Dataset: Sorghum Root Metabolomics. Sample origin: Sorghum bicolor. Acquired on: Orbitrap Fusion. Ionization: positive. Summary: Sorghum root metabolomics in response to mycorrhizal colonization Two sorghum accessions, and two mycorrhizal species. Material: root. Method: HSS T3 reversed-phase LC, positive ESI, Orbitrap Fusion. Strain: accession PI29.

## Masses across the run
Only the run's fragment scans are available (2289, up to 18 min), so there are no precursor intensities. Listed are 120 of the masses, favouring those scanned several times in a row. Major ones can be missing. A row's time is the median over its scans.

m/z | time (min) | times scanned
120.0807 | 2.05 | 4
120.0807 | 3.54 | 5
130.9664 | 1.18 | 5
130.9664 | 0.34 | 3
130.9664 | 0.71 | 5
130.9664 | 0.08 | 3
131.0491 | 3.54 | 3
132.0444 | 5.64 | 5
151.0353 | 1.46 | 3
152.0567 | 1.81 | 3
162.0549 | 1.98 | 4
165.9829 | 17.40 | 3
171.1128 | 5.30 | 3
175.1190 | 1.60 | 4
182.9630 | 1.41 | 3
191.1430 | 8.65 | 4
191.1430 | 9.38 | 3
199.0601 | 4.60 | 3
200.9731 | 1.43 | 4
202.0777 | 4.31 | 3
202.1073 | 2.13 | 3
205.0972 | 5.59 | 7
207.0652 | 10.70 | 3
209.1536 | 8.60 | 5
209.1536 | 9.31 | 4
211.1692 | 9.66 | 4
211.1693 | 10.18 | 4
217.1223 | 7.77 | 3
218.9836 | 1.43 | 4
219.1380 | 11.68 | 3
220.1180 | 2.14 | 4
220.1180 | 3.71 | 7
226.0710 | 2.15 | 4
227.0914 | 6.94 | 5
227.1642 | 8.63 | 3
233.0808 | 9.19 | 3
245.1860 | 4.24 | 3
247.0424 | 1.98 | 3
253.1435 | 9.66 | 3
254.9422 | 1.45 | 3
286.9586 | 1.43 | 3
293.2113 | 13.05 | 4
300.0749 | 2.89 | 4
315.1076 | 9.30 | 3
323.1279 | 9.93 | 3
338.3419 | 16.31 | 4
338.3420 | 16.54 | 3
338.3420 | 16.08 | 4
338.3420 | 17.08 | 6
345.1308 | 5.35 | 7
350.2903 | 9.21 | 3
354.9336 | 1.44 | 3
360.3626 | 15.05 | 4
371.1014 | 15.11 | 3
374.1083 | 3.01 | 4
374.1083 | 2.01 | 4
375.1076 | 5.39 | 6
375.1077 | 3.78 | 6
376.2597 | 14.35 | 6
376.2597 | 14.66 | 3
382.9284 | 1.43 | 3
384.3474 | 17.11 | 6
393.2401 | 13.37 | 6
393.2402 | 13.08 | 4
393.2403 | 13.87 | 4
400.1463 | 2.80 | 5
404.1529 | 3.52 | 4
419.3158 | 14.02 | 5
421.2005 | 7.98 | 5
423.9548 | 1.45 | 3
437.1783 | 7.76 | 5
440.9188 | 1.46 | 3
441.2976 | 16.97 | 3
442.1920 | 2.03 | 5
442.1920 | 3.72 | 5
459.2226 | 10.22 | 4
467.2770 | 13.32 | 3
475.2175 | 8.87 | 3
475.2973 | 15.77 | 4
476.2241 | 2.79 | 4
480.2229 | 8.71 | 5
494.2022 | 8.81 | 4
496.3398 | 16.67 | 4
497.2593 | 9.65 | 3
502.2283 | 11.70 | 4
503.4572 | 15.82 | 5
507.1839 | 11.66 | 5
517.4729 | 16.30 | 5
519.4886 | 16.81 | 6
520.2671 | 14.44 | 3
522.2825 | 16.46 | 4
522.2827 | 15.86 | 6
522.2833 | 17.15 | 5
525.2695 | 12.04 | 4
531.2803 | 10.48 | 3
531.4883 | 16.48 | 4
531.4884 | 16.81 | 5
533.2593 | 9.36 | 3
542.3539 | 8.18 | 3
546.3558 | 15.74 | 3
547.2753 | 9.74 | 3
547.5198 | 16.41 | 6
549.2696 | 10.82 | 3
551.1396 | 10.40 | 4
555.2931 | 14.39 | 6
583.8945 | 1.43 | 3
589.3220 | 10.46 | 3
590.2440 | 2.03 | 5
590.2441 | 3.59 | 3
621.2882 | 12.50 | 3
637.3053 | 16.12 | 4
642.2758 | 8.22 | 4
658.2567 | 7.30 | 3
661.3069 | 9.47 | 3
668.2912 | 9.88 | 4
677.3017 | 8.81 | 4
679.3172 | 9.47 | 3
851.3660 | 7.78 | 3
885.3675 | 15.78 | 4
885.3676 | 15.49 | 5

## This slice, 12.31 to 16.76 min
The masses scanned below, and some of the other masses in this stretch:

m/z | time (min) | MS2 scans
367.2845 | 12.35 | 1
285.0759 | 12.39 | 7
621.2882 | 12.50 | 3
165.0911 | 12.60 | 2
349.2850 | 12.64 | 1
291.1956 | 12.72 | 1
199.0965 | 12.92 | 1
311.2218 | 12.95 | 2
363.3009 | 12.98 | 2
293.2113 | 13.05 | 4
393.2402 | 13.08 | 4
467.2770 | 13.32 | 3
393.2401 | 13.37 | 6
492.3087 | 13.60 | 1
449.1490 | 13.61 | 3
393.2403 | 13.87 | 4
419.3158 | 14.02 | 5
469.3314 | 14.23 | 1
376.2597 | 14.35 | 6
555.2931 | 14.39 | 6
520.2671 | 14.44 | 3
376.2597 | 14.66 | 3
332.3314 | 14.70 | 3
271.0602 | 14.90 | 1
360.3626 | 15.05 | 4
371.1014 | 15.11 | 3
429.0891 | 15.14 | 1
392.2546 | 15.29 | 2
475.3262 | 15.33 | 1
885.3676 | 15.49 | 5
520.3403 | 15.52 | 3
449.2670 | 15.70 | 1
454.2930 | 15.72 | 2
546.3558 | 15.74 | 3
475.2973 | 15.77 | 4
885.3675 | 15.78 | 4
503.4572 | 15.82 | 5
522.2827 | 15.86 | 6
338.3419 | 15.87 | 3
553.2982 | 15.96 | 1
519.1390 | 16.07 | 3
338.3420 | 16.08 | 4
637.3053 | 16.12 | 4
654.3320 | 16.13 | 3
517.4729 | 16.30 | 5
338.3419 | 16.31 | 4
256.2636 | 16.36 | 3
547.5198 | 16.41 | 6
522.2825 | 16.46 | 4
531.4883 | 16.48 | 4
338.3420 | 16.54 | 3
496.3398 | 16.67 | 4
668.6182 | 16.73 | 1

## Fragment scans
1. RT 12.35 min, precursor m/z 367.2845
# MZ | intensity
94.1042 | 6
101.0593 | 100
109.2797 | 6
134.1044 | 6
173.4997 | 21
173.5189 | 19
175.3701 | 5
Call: Ion C22H39O4+, likely [M+H]+ of C22H38O4; structure open.
Peak assignments: m/z 101.0593 C5H9O2+

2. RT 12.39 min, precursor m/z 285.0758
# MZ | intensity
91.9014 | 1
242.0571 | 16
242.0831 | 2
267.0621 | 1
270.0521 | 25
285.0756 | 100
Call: The ion is C16H13O5+.
Peak assignments: m/z 242.0571 C14H10O4+• | m/z 270.0521 C15H10O5+• | m/z 285.0756 C16H13O5+ precursor

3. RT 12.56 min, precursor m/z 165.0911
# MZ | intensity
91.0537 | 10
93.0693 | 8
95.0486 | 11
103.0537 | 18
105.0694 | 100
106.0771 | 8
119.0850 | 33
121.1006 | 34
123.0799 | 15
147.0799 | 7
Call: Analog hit: 6-Methylcoumarin | Cc1ccc2oc(=O)ccc2c1 | [M+H]+ | delta +4.0313 | +H4. (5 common, 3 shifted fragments) Formula C10H12O2, [M+H]+. Suggests four more hydrogens. The link is tentative.
Peak assignments: m/z 91.0537 C7H7+ loss of C3H6O2 | m/z 95.0486 C6H7O+ loss of C4H6O | m/z 103.0537 C8H7+ loss of C2H6O2 | m/z 105.0694 C8H9+ loss of C2H4O2 | m/z 119.0850 C9H11+ loss of CH2O2 | m/z 121.1006 C9H13+ loss of CO2

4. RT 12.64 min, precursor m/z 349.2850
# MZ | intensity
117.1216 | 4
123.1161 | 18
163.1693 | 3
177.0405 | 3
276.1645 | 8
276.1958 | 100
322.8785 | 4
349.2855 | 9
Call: The ion is C21H37N2O2+.
Peak assignments: m/z 123.1161 C9H15+ | m/z 276.1958 C17H26NO2+ loss of C4H11N | m/z 349.2855 C21H37N2O2+ precursor

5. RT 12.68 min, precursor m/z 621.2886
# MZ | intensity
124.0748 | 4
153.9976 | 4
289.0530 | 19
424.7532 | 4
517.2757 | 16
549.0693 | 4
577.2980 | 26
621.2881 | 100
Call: The ion is C30H46NaO12+.
Peak assignments: m/z 289.0530 C9H14NaO9+ | m/z 517.2757 C27H42NaO8+ loss of C3H4O4 | m/z 577.2980 C29H46NaO10+ loss of CO2 | m/z 621.2881 C30H46NaO12+ precursor

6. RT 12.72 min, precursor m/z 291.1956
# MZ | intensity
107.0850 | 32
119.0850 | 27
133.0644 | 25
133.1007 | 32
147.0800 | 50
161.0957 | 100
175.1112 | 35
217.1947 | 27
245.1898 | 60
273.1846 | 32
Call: Level 3: related to the [M+H-H2O]+ ion of 7-hydroxy-1,4a-dimethyl-9-oxo-7-propan-2-yl-2,3,4,4b,5,6,10,10a-octahydrophenanthrene-1-carboxylic acid, CC(C)C1(O)C=C2C(=O)CC3C(C)(C(=O)O)CCCC3(C)C2CC1, with -C2H2 (-26.0157 Da). 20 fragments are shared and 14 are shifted. That gives C18H27O3+. Treat the relationship as a lead only.
Peak assignments: m/z 107.0850 C8H11+ loss of C10H16O3 | m/z 119.0850 C9H11+ loss of C9H16O3 | m/z 133.0644 C9H9O+ loss of C9H18O2 | m/z 133.1007 C10H13+ loss of C8H14O3 | m/z 147.0800 C10H11O+ loss of C8H16O2 | m/z 161.0957 C11H13O+ loss of C7H14O2 | m/z 175.1112 C12H15O+ loss of C6H12O2 | m/z 217.1947 C16H25+ loss of C2H2O3 | m/z 245.1898 C17H25O+ loss of CH2O2 | m/z 273.1846 C18H25O2+ loss of H2O

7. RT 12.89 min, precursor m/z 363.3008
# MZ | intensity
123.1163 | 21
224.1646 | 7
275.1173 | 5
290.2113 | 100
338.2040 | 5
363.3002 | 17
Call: Ion C22H39N2O2+, likely [M+H]+ of C22H38N2O2; structure open.
Peak assignments: m/z 123.1163 C9H15+ | m/z 224.1646 C13H22NO2+ loss of C9H17N | m/z 290.2113 C18H28NO2+ loss of C4H11N | m/z 363.3002 C22H39N2O2+ precursor

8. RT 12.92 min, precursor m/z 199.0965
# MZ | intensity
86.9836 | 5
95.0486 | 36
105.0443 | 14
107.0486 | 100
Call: Ion C10H15O4+, likely [M+H]+ of C10H14O4; structure open.
Peak assignments: m/z 95.0486 C6H7O+ loss of C4H8O3 | m/z 107.0486 C7H7O+ loss of C3H8O3

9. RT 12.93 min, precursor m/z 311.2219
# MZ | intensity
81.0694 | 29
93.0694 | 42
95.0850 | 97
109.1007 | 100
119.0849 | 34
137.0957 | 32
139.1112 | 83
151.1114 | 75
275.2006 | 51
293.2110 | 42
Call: The ion is C18H31O4+.
Peak assignments: m/z 81.0694 C6H9+ | m/z 93.0694 C7H9+ | m/z 95.0850 C7H11+ | m/z 109.1007 C8H13+ | m/z 119.0849 C9H11+ loss of C9H20O4 | m/z 137.0957 C9H13O+ loss of C9H18O3 | m/z 139.1112 C9H15O+ loss of C9H16O3 | m/z 151.1114 C10H15O+ loss of C8H16O3 | m/z 275.2006 C18H27O2+ loss of 2 H2O | m/z 293.2110 C18H29O3+ loss of H2O

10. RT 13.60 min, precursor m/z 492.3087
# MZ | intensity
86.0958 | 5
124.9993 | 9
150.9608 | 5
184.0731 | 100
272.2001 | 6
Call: Probably LPC 16:2, C24H46NO7P, as [M+H]+.
Peak assignments: m/z 86.0958 C5H12N+ | m/z 124.9993 C2H6O4P+ | m/z 184.0731 C5H15NO4P+

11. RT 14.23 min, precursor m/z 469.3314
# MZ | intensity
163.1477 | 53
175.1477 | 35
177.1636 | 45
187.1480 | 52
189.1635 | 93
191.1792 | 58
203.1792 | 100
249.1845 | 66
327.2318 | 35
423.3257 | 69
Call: Ion C30H45O4+, likely [M+H]+ of C30H44O4; structure open. Class: Prenol lipids.
Peak assignments: m/z 163.1477 C12H19+ | m/z 175.1477 C13H19+ | m/z 177.1636 C13H21+ | m/z 187.1480 C14H19+ | m/z 189.1635 C14H21+ | m/z 191.1792 C14H23+ | m/z 203.1792 C15H23+ | m/z 249.1845 C16H25O2+

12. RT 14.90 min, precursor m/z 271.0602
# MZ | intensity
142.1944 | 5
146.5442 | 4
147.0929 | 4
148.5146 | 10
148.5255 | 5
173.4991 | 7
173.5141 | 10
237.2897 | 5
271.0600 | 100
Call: The ion is C15H11O5+. A better scan would help confirm this.

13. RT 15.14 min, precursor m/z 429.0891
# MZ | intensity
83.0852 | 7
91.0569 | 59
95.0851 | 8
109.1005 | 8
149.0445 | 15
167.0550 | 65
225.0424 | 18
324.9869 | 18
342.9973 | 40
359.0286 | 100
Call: Likely siloxane background ion.

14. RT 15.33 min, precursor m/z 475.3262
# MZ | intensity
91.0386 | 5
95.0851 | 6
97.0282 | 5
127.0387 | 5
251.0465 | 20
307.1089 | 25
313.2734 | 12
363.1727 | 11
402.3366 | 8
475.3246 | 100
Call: Low-mass fragments fit 127.0387 C6H7O3+, 97.0282 C5H5O2+, 95.0851 C7H11+, 91.0386 C3H7O3+. Formula: undetermined. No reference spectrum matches.

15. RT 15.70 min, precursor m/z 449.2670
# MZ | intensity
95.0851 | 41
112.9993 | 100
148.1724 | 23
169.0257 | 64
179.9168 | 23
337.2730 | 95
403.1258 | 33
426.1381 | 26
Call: Low-mass fragments fit 95.0851 C7H11+. Ranked ion formulas (unconfirmed): C22H42O7P+ 0.15. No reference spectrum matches.

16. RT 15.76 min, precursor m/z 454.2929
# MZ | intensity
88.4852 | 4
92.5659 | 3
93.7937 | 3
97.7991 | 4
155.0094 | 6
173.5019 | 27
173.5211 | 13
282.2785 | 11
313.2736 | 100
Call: Tentatively the lipid LPE 16:0 (C21H44NO7P, [M+H]+).
Peak assignments: m/z 155.0094 C3H8O5P+ | m/z 282.2785 C18H36NO+ loss of C3H9O6P | m/z 313.2736 C19H37O3+ loss of C2H8NO4P

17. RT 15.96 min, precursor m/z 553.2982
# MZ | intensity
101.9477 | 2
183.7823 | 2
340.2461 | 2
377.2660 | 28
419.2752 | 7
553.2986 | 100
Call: Best ion formula, uncertain: C27H46NaO10+.
Peak assignments: m/z 377.2660 C21H38NaO4+ loss of C6H8O6 | m/z 419.2752 C23H40NaO5+ loss of C4H6O5 | m/z 553.2986 C27H46NaO10+ precursor

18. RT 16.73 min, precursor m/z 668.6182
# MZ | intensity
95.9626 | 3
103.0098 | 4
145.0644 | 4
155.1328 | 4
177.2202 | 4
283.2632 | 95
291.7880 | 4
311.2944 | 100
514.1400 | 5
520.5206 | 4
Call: Best ion formula, uncertain: C41H82NO5+.

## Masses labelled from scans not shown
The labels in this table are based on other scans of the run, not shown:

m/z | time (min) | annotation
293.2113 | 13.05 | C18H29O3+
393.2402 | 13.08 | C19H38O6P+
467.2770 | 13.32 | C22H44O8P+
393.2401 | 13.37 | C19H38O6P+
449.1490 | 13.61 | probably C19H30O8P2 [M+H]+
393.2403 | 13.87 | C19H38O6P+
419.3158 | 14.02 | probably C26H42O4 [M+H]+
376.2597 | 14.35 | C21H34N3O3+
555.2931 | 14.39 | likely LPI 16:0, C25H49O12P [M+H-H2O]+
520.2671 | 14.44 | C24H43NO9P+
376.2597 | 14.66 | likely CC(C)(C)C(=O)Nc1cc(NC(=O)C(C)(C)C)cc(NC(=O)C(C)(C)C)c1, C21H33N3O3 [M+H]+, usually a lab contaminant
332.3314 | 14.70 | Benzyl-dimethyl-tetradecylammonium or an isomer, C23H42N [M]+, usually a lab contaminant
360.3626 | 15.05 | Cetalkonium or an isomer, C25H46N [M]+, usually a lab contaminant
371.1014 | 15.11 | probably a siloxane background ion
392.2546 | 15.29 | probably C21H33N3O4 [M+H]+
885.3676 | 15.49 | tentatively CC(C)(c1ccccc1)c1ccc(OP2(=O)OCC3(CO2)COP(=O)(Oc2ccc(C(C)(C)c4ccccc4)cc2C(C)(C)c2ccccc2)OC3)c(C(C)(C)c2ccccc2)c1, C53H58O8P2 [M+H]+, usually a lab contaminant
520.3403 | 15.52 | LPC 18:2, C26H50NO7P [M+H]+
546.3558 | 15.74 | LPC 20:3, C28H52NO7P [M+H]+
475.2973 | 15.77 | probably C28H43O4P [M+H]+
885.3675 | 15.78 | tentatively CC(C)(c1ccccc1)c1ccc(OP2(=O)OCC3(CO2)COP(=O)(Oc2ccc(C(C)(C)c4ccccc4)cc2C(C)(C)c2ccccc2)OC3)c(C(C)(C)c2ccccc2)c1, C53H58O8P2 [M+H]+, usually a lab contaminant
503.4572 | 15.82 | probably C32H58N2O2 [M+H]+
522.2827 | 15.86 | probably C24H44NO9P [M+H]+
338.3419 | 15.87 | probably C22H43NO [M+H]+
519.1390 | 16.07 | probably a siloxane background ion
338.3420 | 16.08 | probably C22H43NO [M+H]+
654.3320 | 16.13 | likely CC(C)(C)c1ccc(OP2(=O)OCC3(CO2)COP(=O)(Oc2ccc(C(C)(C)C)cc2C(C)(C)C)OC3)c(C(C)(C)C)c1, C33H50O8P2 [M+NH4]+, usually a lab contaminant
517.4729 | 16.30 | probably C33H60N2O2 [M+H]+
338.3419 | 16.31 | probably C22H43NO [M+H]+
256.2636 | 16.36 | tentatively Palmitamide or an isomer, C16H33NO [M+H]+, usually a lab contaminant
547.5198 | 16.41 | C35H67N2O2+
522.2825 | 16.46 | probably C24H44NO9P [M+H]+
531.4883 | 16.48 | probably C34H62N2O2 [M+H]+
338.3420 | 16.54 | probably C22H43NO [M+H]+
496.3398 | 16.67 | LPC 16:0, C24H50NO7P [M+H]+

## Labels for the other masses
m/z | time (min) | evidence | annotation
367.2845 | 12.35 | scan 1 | probably C22H38O4 [M+H]+
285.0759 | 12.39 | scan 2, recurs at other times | C16H13O5+ (perhaps background, or a peak's tail)
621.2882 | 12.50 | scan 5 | C30H46NaO12+
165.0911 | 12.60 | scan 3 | probably C10H12O2 [M+H]+
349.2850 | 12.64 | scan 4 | C21H37N2O2+
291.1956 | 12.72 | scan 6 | C18H27O3+
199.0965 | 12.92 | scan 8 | probably C10H14O4 [M+H]+
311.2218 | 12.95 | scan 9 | C18H31O4+
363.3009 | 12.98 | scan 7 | probably C22H38N2O2 [M+H]+
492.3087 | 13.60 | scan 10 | likely LPC 16:2, C24H46NO7P [M+H]+
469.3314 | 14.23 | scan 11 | probably C30H44O4 [M+H]+
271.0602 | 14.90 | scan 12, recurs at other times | probably C15H11O5+ (perhaps background, or a peak's tail)
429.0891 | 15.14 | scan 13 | probably a siloxane background ion
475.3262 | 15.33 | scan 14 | unknown
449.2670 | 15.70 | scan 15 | unknown
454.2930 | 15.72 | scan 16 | tentatively LPE 16:0, C21H44NO7P [M+H]+
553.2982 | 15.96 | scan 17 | tentatively C27H46NaO10+
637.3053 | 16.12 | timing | probably [M+H]+ of the molecule that gives 654.3320 (C33H50O8P2), usually a lab contaminant
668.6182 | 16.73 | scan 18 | tentatively C41H82NO5+

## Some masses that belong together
- At 16.13 min, 2 masses probably come from one molecule, likely CC(C)(C)c1ccc(OP2(=O)OCC3(CO2)COP(=O)(Oc2ccc(C(C)(C)C)cc2C(C)(C)C)OC3)c(C(C)(C)C)c1 (C33H50O8P2), usually a lab contaminant: 654.3320 [M+NH4]+ and 637.3053 [M+H]+.